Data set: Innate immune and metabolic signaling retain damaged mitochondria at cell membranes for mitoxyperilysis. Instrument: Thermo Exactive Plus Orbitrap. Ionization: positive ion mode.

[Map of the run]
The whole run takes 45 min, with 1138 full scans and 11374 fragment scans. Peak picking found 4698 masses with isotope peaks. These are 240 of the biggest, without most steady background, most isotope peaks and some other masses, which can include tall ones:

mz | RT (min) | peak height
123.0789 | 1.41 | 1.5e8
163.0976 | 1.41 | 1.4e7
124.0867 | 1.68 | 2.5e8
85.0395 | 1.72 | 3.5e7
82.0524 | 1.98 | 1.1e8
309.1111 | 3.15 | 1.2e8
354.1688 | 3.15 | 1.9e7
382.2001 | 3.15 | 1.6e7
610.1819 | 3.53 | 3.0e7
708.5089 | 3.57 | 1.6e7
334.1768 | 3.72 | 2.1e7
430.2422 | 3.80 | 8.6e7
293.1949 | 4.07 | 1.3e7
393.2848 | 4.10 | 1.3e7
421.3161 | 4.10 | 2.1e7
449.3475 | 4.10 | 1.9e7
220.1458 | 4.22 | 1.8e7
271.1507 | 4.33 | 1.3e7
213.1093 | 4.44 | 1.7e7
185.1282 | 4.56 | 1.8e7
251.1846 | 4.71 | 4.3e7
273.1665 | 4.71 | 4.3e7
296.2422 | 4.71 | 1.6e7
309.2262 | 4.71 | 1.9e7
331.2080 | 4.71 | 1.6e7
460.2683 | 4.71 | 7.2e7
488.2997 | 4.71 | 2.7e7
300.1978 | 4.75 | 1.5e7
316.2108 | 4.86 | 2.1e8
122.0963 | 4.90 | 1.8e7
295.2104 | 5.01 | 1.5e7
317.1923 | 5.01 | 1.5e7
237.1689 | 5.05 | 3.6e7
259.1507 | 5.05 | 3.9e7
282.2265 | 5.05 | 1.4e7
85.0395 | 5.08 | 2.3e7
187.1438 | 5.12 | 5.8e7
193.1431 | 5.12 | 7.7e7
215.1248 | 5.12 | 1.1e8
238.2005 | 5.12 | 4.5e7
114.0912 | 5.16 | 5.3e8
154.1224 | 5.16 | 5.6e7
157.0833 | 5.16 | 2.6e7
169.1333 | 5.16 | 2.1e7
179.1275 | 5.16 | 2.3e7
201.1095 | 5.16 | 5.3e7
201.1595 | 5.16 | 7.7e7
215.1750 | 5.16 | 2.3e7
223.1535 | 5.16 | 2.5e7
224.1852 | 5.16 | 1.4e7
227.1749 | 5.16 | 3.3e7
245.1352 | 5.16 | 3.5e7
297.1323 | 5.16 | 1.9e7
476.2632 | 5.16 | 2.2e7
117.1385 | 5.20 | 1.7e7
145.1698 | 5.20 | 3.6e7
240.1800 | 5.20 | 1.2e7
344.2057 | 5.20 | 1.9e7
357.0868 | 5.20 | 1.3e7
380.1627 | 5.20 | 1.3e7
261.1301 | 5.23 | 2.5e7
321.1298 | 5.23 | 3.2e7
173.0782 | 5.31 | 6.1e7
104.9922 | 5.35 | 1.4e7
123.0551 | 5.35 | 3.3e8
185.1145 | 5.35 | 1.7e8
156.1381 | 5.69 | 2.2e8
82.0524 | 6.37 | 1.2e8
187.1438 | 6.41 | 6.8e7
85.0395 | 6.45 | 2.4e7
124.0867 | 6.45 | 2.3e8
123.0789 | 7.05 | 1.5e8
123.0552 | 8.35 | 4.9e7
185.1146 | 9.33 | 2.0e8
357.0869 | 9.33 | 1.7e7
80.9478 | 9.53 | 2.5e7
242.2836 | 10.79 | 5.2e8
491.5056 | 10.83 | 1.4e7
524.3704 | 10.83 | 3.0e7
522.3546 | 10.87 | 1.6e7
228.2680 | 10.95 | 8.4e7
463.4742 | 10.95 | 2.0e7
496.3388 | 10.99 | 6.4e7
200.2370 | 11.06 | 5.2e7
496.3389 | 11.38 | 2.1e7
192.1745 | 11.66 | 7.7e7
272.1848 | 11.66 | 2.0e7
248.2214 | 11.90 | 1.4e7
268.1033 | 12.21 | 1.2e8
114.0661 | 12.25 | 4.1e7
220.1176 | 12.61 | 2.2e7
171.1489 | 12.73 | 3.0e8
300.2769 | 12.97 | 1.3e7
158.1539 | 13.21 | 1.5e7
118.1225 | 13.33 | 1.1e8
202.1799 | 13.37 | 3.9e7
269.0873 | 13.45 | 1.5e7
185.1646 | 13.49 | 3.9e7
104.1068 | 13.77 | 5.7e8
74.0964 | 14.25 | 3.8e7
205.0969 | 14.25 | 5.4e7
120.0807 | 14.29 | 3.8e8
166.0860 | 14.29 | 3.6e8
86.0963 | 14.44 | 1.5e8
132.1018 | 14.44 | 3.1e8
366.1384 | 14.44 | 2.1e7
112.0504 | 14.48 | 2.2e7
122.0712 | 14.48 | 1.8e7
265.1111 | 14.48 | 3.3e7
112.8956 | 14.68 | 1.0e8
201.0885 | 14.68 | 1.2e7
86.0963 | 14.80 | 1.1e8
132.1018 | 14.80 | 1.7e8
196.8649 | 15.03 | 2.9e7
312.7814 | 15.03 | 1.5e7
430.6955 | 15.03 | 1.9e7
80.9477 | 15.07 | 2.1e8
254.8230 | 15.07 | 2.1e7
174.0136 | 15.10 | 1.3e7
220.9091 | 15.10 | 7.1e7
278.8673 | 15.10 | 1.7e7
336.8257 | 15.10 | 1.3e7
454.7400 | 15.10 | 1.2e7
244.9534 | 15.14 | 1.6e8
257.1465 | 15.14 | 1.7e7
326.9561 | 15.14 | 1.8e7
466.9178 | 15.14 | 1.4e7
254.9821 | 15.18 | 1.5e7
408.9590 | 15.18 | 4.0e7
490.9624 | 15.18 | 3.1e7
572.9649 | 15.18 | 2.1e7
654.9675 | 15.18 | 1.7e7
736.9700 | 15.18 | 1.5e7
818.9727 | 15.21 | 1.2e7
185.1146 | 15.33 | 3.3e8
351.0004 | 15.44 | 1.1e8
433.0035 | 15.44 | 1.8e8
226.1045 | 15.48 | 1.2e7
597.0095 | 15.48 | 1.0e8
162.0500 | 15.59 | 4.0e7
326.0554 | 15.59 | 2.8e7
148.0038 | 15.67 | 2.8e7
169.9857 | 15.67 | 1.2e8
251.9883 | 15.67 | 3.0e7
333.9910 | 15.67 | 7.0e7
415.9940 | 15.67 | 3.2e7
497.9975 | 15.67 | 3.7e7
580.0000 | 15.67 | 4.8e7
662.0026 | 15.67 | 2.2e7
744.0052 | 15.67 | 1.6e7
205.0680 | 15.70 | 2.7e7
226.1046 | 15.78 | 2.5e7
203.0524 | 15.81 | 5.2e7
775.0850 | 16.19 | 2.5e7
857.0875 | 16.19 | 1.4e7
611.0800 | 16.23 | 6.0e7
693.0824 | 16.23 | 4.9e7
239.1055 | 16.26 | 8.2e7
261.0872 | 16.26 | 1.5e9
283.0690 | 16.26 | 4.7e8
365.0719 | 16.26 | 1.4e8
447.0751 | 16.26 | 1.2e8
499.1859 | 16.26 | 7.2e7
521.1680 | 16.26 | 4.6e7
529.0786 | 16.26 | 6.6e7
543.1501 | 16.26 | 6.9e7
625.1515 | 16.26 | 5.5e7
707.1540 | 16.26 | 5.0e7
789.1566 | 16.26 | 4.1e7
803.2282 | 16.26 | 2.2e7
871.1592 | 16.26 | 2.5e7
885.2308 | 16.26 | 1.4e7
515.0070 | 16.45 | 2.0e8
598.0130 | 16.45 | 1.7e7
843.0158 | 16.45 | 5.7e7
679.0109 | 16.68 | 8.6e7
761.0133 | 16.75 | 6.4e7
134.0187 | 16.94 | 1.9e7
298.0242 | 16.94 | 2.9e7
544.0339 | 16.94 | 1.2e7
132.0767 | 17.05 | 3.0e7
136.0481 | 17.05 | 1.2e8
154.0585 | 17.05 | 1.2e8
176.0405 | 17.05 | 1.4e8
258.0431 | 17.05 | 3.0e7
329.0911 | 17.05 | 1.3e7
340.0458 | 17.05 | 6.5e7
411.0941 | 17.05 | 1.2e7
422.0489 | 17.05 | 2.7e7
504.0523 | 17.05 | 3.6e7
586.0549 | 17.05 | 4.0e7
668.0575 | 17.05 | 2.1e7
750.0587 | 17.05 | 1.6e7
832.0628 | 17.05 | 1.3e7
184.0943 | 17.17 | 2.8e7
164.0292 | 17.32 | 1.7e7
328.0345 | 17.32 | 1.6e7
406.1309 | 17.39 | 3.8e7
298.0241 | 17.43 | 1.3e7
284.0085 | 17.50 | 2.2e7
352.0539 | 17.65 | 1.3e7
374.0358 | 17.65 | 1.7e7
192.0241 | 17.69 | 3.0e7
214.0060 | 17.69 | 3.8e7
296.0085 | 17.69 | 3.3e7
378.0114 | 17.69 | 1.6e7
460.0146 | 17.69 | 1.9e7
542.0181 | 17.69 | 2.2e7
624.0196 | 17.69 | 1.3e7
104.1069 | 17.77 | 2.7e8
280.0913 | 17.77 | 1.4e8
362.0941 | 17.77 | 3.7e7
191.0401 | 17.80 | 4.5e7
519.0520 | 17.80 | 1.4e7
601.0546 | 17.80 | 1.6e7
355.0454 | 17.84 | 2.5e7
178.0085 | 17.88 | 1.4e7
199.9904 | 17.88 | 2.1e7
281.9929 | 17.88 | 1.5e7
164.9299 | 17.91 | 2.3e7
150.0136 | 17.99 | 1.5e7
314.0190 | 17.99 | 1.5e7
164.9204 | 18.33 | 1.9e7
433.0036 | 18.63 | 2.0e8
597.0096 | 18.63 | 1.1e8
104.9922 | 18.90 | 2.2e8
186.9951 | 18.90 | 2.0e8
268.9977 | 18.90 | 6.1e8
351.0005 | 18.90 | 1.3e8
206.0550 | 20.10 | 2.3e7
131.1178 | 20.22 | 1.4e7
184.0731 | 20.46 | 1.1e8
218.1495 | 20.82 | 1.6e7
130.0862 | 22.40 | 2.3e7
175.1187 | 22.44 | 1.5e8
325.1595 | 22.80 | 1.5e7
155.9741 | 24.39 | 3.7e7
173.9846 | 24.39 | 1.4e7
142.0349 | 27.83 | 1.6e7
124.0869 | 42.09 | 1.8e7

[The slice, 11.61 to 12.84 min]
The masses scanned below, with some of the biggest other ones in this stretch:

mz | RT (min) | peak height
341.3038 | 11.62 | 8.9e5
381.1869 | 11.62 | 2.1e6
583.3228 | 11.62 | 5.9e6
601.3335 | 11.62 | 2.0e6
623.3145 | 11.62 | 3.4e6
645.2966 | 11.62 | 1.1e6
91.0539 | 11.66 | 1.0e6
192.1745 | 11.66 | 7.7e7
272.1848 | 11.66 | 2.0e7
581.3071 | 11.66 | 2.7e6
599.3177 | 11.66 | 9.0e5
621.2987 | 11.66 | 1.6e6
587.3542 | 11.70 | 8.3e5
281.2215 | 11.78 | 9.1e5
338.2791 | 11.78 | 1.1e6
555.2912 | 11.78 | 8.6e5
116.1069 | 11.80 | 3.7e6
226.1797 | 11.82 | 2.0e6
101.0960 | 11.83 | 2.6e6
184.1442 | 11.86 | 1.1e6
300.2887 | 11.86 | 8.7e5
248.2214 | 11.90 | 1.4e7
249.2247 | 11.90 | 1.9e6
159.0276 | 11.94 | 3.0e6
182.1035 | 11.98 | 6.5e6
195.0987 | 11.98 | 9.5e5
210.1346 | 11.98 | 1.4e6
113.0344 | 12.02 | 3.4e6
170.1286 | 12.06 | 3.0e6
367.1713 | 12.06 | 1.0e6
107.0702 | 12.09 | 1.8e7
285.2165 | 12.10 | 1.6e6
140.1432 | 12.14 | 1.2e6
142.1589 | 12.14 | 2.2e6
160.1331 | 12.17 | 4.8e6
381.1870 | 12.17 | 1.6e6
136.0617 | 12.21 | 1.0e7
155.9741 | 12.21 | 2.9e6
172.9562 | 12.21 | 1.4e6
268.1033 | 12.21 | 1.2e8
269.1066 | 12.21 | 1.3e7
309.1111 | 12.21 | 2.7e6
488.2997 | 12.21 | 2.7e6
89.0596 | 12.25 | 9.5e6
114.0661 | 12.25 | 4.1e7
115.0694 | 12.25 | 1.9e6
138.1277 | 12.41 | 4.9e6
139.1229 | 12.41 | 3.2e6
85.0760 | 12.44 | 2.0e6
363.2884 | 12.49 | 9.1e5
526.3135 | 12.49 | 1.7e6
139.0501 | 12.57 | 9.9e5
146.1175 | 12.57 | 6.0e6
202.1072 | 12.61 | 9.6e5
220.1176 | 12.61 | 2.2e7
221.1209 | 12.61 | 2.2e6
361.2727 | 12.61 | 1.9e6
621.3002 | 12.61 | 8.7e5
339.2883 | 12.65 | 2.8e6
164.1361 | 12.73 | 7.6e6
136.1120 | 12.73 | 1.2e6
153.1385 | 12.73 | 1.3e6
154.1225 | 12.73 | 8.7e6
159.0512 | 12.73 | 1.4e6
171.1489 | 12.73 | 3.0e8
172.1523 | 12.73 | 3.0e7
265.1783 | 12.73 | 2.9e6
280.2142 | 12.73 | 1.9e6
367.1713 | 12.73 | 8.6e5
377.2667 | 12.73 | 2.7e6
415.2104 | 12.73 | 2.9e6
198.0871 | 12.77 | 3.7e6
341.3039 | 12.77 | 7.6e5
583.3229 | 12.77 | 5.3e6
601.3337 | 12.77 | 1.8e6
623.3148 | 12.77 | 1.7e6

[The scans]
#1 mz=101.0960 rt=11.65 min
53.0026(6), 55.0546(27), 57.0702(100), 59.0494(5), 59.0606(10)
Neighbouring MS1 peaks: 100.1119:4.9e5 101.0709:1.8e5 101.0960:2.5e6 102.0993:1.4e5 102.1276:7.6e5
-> Ion C6H13O+, likely [M+H]+ of C6H12O; structure open. Class: Organooxygen compounds.
Annotated peaks: 55.0546 C4H7+ loss of C2H6O; 57.0702 C4H9+ loss of C2H4O; 59.0494 C3H7O+ loss of C3H6
Ranked candidates: n-Butyl vinyl ether, C=COCCCC as [M+H]+ 0.09; 2-Butoxyethanol, CCCCOCCO as [M+H-H2O]+ 0.04; 1-ethenoxy-2-methylpropane, C=COCC(C)C as [M+H]+ 0.04; 3-methylpentanal, CCC(C)CC=O as [M+H]+ 0.03; 3,3-Dimethylbutyraldehyde, CC(C)(C)CC=O as [M+H]+ 0.03; something else 0.77

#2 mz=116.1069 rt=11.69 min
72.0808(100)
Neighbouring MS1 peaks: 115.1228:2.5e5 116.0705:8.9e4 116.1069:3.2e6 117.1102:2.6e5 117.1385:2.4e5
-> The ion is C6H14NO+.
Annotated peaks: 72.0808 C4H10N+ loss of C2H4O

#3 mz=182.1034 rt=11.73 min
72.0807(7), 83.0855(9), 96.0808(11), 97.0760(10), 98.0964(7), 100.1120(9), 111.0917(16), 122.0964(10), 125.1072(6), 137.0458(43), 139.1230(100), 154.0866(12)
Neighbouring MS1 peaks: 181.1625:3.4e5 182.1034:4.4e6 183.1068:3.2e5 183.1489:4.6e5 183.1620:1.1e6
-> Neutral losses: C2H7N to 137.0458. Fragments with one fitting formula: 154.0866 C8H12NO2+, 137.0458 C5H5N4O+, 125.1072 C7H13N2+, 122.0964 C8H12N+, 111.0917 C6H11N2+, 100.1120 C6H14N+, 97.0760 C5H9N2+, 72.0807 C4H10N+.

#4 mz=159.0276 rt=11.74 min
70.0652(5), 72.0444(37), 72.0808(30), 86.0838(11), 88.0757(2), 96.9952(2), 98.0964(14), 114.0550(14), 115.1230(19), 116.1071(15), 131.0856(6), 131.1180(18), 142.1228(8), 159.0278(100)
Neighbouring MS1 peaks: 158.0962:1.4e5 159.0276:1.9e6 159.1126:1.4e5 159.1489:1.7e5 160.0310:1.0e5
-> No confident match or formula.

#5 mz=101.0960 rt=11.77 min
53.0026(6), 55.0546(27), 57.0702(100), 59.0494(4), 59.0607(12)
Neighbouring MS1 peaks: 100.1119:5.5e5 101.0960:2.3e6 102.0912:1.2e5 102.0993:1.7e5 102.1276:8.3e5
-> Ion C6H13O+, likely [M+H]+ of C6H12O; structure open. Class: Organooxygen compounds.
Annotated peaks: 55.0546 C4H7+ loss of C2H6O; 57.0702 C4H9+ loss of C2H4O; 59.0494 C3H7O+ loss of C3H6
Ranked candidates: n-Butyl vinyl ether, C=COCCCC as [M+H]+ 0.09; 2-Butoxyethanol, CCCCOCCO as [M+H-H2O]+ 0.04; 1-ethenoxy-2-methylpropane, C=COCC(C)C as [M+H]+ 0.04; 3-methylpentanal, CCC(C)CC=O as [M+H]+ 0.03; 3,3-Dimethylbutyraldehyde, CC(C)(C)CC=O as [M+H]+ 0.03; something else 0.77

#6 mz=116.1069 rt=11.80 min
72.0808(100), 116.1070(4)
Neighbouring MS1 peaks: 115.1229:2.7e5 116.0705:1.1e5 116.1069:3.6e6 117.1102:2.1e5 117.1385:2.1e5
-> The ion is C6H14NO+.
Annotated peaks: 72.0808 C4H10N+ loss of C2H4O; 116.1070 C6H14NO+ precursor

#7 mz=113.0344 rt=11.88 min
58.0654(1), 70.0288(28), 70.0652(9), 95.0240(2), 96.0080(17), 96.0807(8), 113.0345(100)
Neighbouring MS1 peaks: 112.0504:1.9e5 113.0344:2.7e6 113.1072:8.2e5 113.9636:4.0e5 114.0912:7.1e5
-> Likely Uracil, O=c1cc[nH]c(=O)[nH]1 (C4H4N2O2, [M+H]+). Class: Diazines.
Annotated peaks: 70.0288 C3H4NO+ loss of HNCO; 95.0240 C4H3N2O+ loss of H2O; 96.0080 C4H2NO2+ loss of NH3; 113.0345 C4H5N2O2+ precursor
Ranked candidates for C4H4N2O2 [M+H]+: Uracil, O=c1cc[nH]c(=O)[nH]1 0.77; something else 0.23

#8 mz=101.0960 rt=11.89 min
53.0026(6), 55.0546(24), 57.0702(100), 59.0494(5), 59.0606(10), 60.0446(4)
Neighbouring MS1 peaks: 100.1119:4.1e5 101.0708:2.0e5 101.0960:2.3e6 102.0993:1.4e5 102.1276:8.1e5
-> Ion C6H13O+, likely [M+H]+ of C6H12O; structure open. Class: Organooxygen compounds.
Annotated peaks: 55.0546 C4H7+ loss of C2H6O; 57.0702 C4H9+ loss of C2H4O; 59.0494 C3H7O+ loss of C3H6
Ranked candidates: n-Butyl vinyl ether, C=COCCCC as [M+H]+ 0.09; 2-Butoxyethanol, CCCCOCCO as [M+H-H2O]+ 0.04; 1-ethenoxy-2-methylpropane, C=COCC(C)C as [M+H]+ 0.04; 3-methylpentanal, CCC(C)CC=O as [M+H]+ 0.03; 3,3-Dimethylbutyraldehyde, CC(C)(C)CC=O as [M+H]+ 0.03; something else 0.77

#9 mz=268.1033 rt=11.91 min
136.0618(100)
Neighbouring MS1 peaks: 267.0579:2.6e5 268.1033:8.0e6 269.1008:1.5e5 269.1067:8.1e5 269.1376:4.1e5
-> Adenosine, Nc1ncnc2c1ncn2C1OC(CO)C(O)C1O; C10H13N5O4, [M+H]+. No standard was run. Class: Purine nucleosides.
Annotated peaks: 136.0618 C5H6N5+ protonated adenine
Ranked candidates for C10H13N5O4 [M+H]+: Adenosine, Nc1ncnc2c1ncn2C1OC(CO)C(O)C1O 0.91; something else 0.09

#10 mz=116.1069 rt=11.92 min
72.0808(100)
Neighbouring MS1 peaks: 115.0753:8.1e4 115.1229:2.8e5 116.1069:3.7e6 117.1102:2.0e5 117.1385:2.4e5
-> The ion is C6H14NO+.
Annotated peaks: 72.0808 C4H10N+ loss of C2H4O

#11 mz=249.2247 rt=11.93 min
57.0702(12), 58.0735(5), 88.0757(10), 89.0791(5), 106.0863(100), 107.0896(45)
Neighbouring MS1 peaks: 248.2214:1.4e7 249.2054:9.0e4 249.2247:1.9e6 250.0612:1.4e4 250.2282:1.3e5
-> Ion C13H30NO3+, likely [M+H]+ of C13H29NO3; structure open. Class: Organonitrogen compounds. What was isolated is the M+1 isotope of that ion.

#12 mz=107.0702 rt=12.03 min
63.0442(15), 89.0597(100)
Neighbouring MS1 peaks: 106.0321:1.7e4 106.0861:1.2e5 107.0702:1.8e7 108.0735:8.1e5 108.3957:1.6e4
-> Tentatively Diethylene glycol, OCCOCCO or a related isomer (C4H10O3, [M+H]+). Class: Organooxygen compounds.
Annotated peaks: 63.0442 C2H7O2+ loss of C2H4O; 89.0597 C4H9O2+ loss of H2O
Ranked candidates for C4H10O3 [M+H]+: Diethylene glycol, OCCOCCO 0.47; something else 0.53

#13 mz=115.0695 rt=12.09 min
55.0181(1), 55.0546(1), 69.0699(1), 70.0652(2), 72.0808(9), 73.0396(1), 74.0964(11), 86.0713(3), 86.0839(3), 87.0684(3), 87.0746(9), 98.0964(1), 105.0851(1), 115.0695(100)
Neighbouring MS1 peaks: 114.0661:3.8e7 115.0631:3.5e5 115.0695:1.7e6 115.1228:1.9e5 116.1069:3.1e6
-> The ion is C4H8N3O+. What was isolated is the M+1 isotope of that ion.

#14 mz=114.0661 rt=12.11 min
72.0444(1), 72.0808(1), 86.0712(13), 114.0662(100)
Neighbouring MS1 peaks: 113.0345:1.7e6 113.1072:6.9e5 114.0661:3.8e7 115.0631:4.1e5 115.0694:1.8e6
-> Tentatively Creatinine, CN1CC(=O)NC1=N (C4H7N3O, [M+H]+).
Annotated peaks: 72.0444 C3H6NO+ loss of CH2N2; 86.0712 C3H8N3+ loss of CO; 114.0662 C4H8N3O+ precursor
Ranked candidates for C4H7N3O [M+H]+: Creatinine, CN1CC(=O)NC1=N 0.59; something else 0.41

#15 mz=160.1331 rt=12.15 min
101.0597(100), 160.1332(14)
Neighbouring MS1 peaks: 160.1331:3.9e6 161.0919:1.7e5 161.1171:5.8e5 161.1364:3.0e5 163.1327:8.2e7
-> Tentatively Propionylcholine, CCC(=O)OCC[N+](C)(C)C (C8H18NO2, [M]+).
Annotated peaks: 101.0597 C5H9O2+ loss of C3H9N; 160.1332 C8H18NO2+ precursor
Ranked candidates for C8H18NO2 [M]+: Propionylcholine, CCC(=O)OCC[N+](C)(C)C 0.62; something else 0.38

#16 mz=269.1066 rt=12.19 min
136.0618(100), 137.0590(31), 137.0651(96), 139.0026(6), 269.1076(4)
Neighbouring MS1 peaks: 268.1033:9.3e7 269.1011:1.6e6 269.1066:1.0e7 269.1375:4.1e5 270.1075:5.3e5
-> [M+H]+ of C10H13N5O4; probably Adenosine, Nc1ncnc2c1ncn2C1OC(CO)C(O)C1O or a near isomer. What was isolated is the M+1 isotope of that ion.

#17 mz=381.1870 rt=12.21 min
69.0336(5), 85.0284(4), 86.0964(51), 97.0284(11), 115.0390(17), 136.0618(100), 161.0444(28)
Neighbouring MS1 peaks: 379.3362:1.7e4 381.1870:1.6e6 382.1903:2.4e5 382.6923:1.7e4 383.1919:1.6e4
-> Ion C16H25N6O5+, likely [M+H]+ of C16H24N6O5; structure open. Class: Purine nucleosides.
Annotated peaks: 69.0336 C4H5O+; 85.0284 C4H5O2+; 86.0964 C5H12N+; 97.0284 C5H5O2+; 115.0390 C5H7O3+; 136.0618 C5H6N5+; 161.0444 C6H9O5+
Ranked candidates for C16H24N6O5 [M+H]+: CC(C)CC(N)C(=O)OC1C(O)C(CO)OC1n1cnc2c(N)ncnc21 0.08; CC(C)CC(N)C(=O)OC1C(CO)OC(n2cnc3c(N)ncnc32)C1O (in silico) 0.05; something else 0.87

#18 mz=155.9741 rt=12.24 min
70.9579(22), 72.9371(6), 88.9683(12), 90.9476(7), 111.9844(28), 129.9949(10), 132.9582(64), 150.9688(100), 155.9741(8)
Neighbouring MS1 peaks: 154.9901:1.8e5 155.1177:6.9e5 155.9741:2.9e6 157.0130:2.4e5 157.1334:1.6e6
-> Likely inorganic or metal-containing ion.

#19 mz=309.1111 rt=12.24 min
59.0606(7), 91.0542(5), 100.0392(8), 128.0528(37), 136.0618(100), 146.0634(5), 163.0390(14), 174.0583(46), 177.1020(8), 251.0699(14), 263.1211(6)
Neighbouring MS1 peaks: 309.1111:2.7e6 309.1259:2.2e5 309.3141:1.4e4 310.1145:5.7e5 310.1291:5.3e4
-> Fragments with one fitting formula: 136.0618 C5H6N5+, 100.0392 C4H6NO2+, 59.0606 C2H7N2+. Possible markers: 136.0618 (protonated adenine).

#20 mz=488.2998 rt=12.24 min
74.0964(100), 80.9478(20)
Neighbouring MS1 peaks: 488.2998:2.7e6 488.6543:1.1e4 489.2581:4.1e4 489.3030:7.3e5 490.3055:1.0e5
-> Fragments with one fitting formula: 74.0964 C4H12N+. Ranked ion formulas (unconfirmed): C28H42NO6+ 0.23.

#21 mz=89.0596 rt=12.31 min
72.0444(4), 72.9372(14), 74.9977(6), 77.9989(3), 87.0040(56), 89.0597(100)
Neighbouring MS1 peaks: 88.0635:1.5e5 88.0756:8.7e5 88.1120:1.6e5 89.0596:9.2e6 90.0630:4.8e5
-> Ion formula probably C4H9O2+. Another ion of the same compound would help confirm this.

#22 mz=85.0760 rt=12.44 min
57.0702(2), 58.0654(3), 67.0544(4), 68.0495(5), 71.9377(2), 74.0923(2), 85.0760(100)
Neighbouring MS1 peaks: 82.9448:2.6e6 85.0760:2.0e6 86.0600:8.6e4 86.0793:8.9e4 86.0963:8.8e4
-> Ion C4H9N2+, likely [M+H]+ of C4H8N2; structure open.

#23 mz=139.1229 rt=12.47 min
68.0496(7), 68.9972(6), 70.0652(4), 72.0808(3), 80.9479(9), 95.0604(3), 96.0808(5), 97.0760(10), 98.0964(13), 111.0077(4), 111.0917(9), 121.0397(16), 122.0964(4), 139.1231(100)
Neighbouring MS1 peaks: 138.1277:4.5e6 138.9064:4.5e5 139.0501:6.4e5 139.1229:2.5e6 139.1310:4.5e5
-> The ion is C8H15N2+. A better scan would help confirm this.
Annotated peaks: 68.0496 C4H6N+ loss of C4H9N; 70.0652 C4H8N+ loss of C4H7N; 72.0808 C4H10N+ loss of C4H5N; 95.0604 C5H7N2+ loss of C3H8; 96.0808 C6H10N+ loss of C2H5N; 97.0760 C5H9N2+ loss of C3H6; 98.0964 C6H12N+ loss of C2H3N; 111.0917 C6H11N2+ loss of C2H4; 122.0964 C8H12N+ loss of NH3; 139.1231 C8H15N2+ precursor

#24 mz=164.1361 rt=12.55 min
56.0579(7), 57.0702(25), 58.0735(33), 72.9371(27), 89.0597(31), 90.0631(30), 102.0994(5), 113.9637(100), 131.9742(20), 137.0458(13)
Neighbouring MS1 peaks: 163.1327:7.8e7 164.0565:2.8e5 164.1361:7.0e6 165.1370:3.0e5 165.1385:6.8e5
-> Unassigned.

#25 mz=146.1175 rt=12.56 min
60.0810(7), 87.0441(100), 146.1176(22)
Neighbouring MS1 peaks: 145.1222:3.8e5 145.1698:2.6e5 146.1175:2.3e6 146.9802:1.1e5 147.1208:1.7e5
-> The ion is C7H16NO2+.
Annotated peaks: 60.0810 C3H10N+ loss of C4H6O2; 87.0441 C4H7O2+ loss of C3H9N; 146.1176 C7H16NO2+ precursor
Ranked candidates for C7H16NO2 [M]+: Deoxycarnitine, C[N+](C)(C)CCCC(=O)O 0.41; Acetylcholine, CC(=O)OCC[N+](C)(C)C 0.32; something else 0.27

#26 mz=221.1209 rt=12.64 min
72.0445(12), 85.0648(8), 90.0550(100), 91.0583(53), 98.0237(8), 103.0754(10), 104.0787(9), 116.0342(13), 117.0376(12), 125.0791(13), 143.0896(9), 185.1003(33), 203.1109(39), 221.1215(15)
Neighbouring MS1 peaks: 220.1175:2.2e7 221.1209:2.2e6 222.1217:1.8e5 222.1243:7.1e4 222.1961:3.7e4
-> The ion is C9H18NO5+. What was isolated is the M+1 isotope of that ion.

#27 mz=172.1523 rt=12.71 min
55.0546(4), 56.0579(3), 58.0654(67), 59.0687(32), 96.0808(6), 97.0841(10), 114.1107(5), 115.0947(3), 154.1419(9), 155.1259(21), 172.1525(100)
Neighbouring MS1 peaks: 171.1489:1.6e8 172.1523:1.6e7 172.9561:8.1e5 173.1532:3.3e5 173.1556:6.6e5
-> The ion is C9H19N2O+. What was isolated is the M+1 isotope of that ion.

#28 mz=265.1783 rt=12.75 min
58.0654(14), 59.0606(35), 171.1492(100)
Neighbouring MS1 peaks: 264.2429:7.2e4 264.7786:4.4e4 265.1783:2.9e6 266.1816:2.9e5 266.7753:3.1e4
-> Fragments with one fitting formula: 171.1492 C9H19N2O+, 59.0606 C2H7N2+, 58.0654 C3H8N+.

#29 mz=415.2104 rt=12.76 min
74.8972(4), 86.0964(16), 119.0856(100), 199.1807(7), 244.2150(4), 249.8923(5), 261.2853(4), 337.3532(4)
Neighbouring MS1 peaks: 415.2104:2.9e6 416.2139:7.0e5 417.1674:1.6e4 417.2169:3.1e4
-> Fragments with one fitting formula: 119.0856 C9H11+, 86.0964 C5H12N+. Possible markers: 86.0964 (leucine or isoleucine immonium).

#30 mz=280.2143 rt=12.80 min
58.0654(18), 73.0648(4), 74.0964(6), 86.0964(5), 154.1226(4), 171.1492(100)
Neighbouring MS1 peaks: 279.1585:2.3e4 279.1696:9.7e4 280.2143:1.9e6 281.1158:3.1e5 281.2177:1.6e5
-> Fragments with one fitting formula: 171.1492 C9H19N2O+, 86.0964 C5H12N+, 74.0964 C4H12N+, 58.0654 C3H8N+.

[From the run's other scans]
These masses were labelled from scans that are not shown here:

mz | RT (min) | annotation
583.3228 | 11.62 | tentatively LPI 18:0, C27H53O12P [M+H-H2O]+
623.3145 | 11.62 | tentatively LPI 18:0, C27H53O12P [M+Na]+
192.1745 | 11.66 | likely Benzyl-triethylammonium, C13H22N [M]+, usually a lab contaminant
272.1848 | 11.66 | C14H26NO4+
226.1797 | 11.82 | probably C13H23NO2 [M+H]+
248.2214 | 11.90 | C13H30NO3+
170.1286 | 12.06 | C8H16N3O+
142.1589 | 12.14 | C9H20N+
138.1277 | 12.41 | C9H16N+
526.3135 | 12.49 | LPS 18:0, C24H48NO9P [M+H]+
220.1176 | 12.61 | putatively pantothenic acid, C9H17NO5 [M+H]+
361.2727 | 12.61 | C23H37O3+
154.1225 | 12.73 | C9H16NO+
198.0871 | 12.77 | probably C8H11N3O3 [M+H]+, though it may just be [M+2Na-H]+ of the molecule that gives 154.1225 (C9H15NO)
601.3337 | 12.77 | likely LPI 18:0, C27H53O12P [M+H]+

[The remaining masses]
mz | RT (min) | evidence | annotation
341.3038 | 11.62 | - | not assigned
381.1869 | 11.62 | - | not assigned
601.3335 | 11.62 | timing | probably [M+H]+ of the molecule that gives 623.3145 (tentatively LPI 18:0)
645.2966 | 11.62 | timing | probably [M+2Na-H]+ of the molecule that gives 623.3145 (tentatively LPI 18:0)
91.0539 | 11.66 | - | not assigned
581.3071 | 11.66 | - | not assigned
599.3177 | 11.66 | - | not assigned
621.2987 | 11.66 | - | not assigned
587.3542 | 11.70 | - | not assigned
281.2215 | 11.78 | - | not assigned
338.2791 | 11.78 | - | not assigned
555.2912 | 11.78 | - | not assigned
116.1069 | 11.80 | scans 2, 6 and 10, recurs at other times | C6H14NO+ (perhaps background, or a peak's tail)
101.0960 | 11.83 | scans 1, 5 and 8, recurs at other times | probably C6H12O [M+H]+ (perhaps background, or a peak's tail)
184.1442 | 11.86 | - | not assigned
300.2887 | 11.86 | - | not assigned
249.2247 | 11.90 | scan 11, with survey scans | probably an isotope peak of 248.2214
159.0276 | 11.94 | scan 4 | not assigned
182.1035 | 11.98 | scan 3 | not assigned
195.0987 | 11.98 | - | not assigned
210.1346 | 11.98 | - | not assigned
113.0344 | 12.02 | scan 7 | likely Uracil, C4H4N2O2 [M+H]+
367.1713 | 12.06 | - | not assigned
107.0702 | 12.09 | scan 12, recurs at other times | tentatively Diethylene glycol or an isomer, C4H10O3 [M+H]+, usually a lab contaminant (perhaps background, or a peak's tail)
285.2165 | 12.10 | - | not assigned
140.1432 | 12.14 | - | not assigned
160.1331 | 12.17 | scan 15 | tentatively Propionylcholine, C8H18NO2 [M]+
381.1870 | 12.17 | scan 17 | probably C16H24N6O5 [M+H]+
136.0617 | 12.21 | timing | probably an in-source fragment of the molecule that gives 268.1033 (Adenosine)
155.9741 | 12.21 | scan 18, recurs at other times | probably an inorganic or metal-containing ion (perhaps background, or a peak's tail)
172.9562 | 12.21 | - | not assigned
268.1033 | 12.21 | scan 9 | Adenosine, C10H13N5O4 [M+H]+
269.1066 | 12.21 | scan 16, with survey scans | probably an isotope peak of 268.1033
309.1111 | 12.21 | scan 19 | not assigned
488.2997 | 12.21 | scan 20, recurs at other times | not assigned (perhaps background, or a peak's tail)
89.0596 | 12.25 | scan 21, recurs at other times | tentatively C4H9O2+ (perhaps background, or a peak's tail)
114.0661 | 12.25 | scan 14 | tentatively Creatinine, C4H7N3O [M+H]+
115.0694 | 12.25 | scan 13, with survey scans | probably an isotope peak of 114.0661
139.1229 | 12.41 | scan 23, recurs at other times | probably C8H15N2+ (perhaps background, or a peak's tail)
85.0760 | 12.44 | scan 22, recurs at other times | probably C4H8N2 [M+H]+ (perhaps background, or a peak's tail)
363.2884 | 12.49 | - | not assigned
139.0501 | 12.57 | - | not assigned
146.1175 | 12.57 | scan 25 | C7H16NO2+
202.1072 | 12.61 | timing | probably [M+H-H2O]+ of the molecule that gives 220.1176 (putatively pantothenic acid)
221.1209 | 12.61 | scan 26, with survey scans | probably an isotope peak of 220.1176
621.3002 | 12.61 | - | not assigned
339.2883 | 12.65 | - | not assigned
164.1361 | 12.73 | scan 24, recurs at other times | not assigned (perhaps background, or a peak's tail)
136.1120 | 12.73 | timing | probably [M+H-H2O]+ of the molecule that gives 154.1225 (C9H15NO)
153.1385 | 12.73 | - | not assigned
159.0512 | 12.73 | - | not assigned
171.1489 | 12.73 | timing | probably [M+NH4]+ of the molecule that gives 154.1225 (C9H15NO)
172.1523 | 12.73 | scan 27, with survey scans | probably an isotope peak of 171.1489
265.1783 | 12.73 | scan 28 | not assigned
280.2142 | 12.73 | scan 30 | not assigned
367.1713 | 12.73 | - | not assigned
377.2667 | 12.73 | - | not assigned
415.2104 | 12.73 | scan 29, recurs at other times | not assigned (perhaps background, or a peak's tail)
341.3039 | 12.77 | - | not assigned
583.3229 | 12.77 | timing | probably [M+H-H2O]+ of the molecule that gives 601.3337 (likely LPI 18:0)
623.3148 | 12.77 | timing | probably [M+Na]+ of the molecule that gives 601.3337 (likely LPI 18:0)

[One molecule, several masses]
- At 11.62 min, 3 masses probably come from one molecule, tentatively LPI 18:0 (C27H53O12P): 623.3145 [M+Na]+, 601.3335 [M+H]+ and 645.2966 [M+2Na-H]+.
- At 12.21 min, 2 masses probably come from one molecule, Adenosine (C10H13N5O4): 268.1033 [M+H]+ and 136.0617 fragment.
- At 12.61 min, 2 masses probably come from one molecule, putatively pantothenic acid (C9H17NO5): 220.1176 [M+H]+ and 202.1072 [M+H-H2O]+.
- At 12.73 min, 3 masses probably come from one molecule, C9H15NO: 154.1225 [M+H]+, 171.1489 [M+NH4]+ and 136.1120 [M+H-H2O]+.
- At 12.77 min, 3 masses probably come from one molecule, likely LPI 18:0 (C27H53O12P): 601.3337 [M+H]+, 623.3148 [M+Na]+ and 583.3229 [M+H-H2O]+.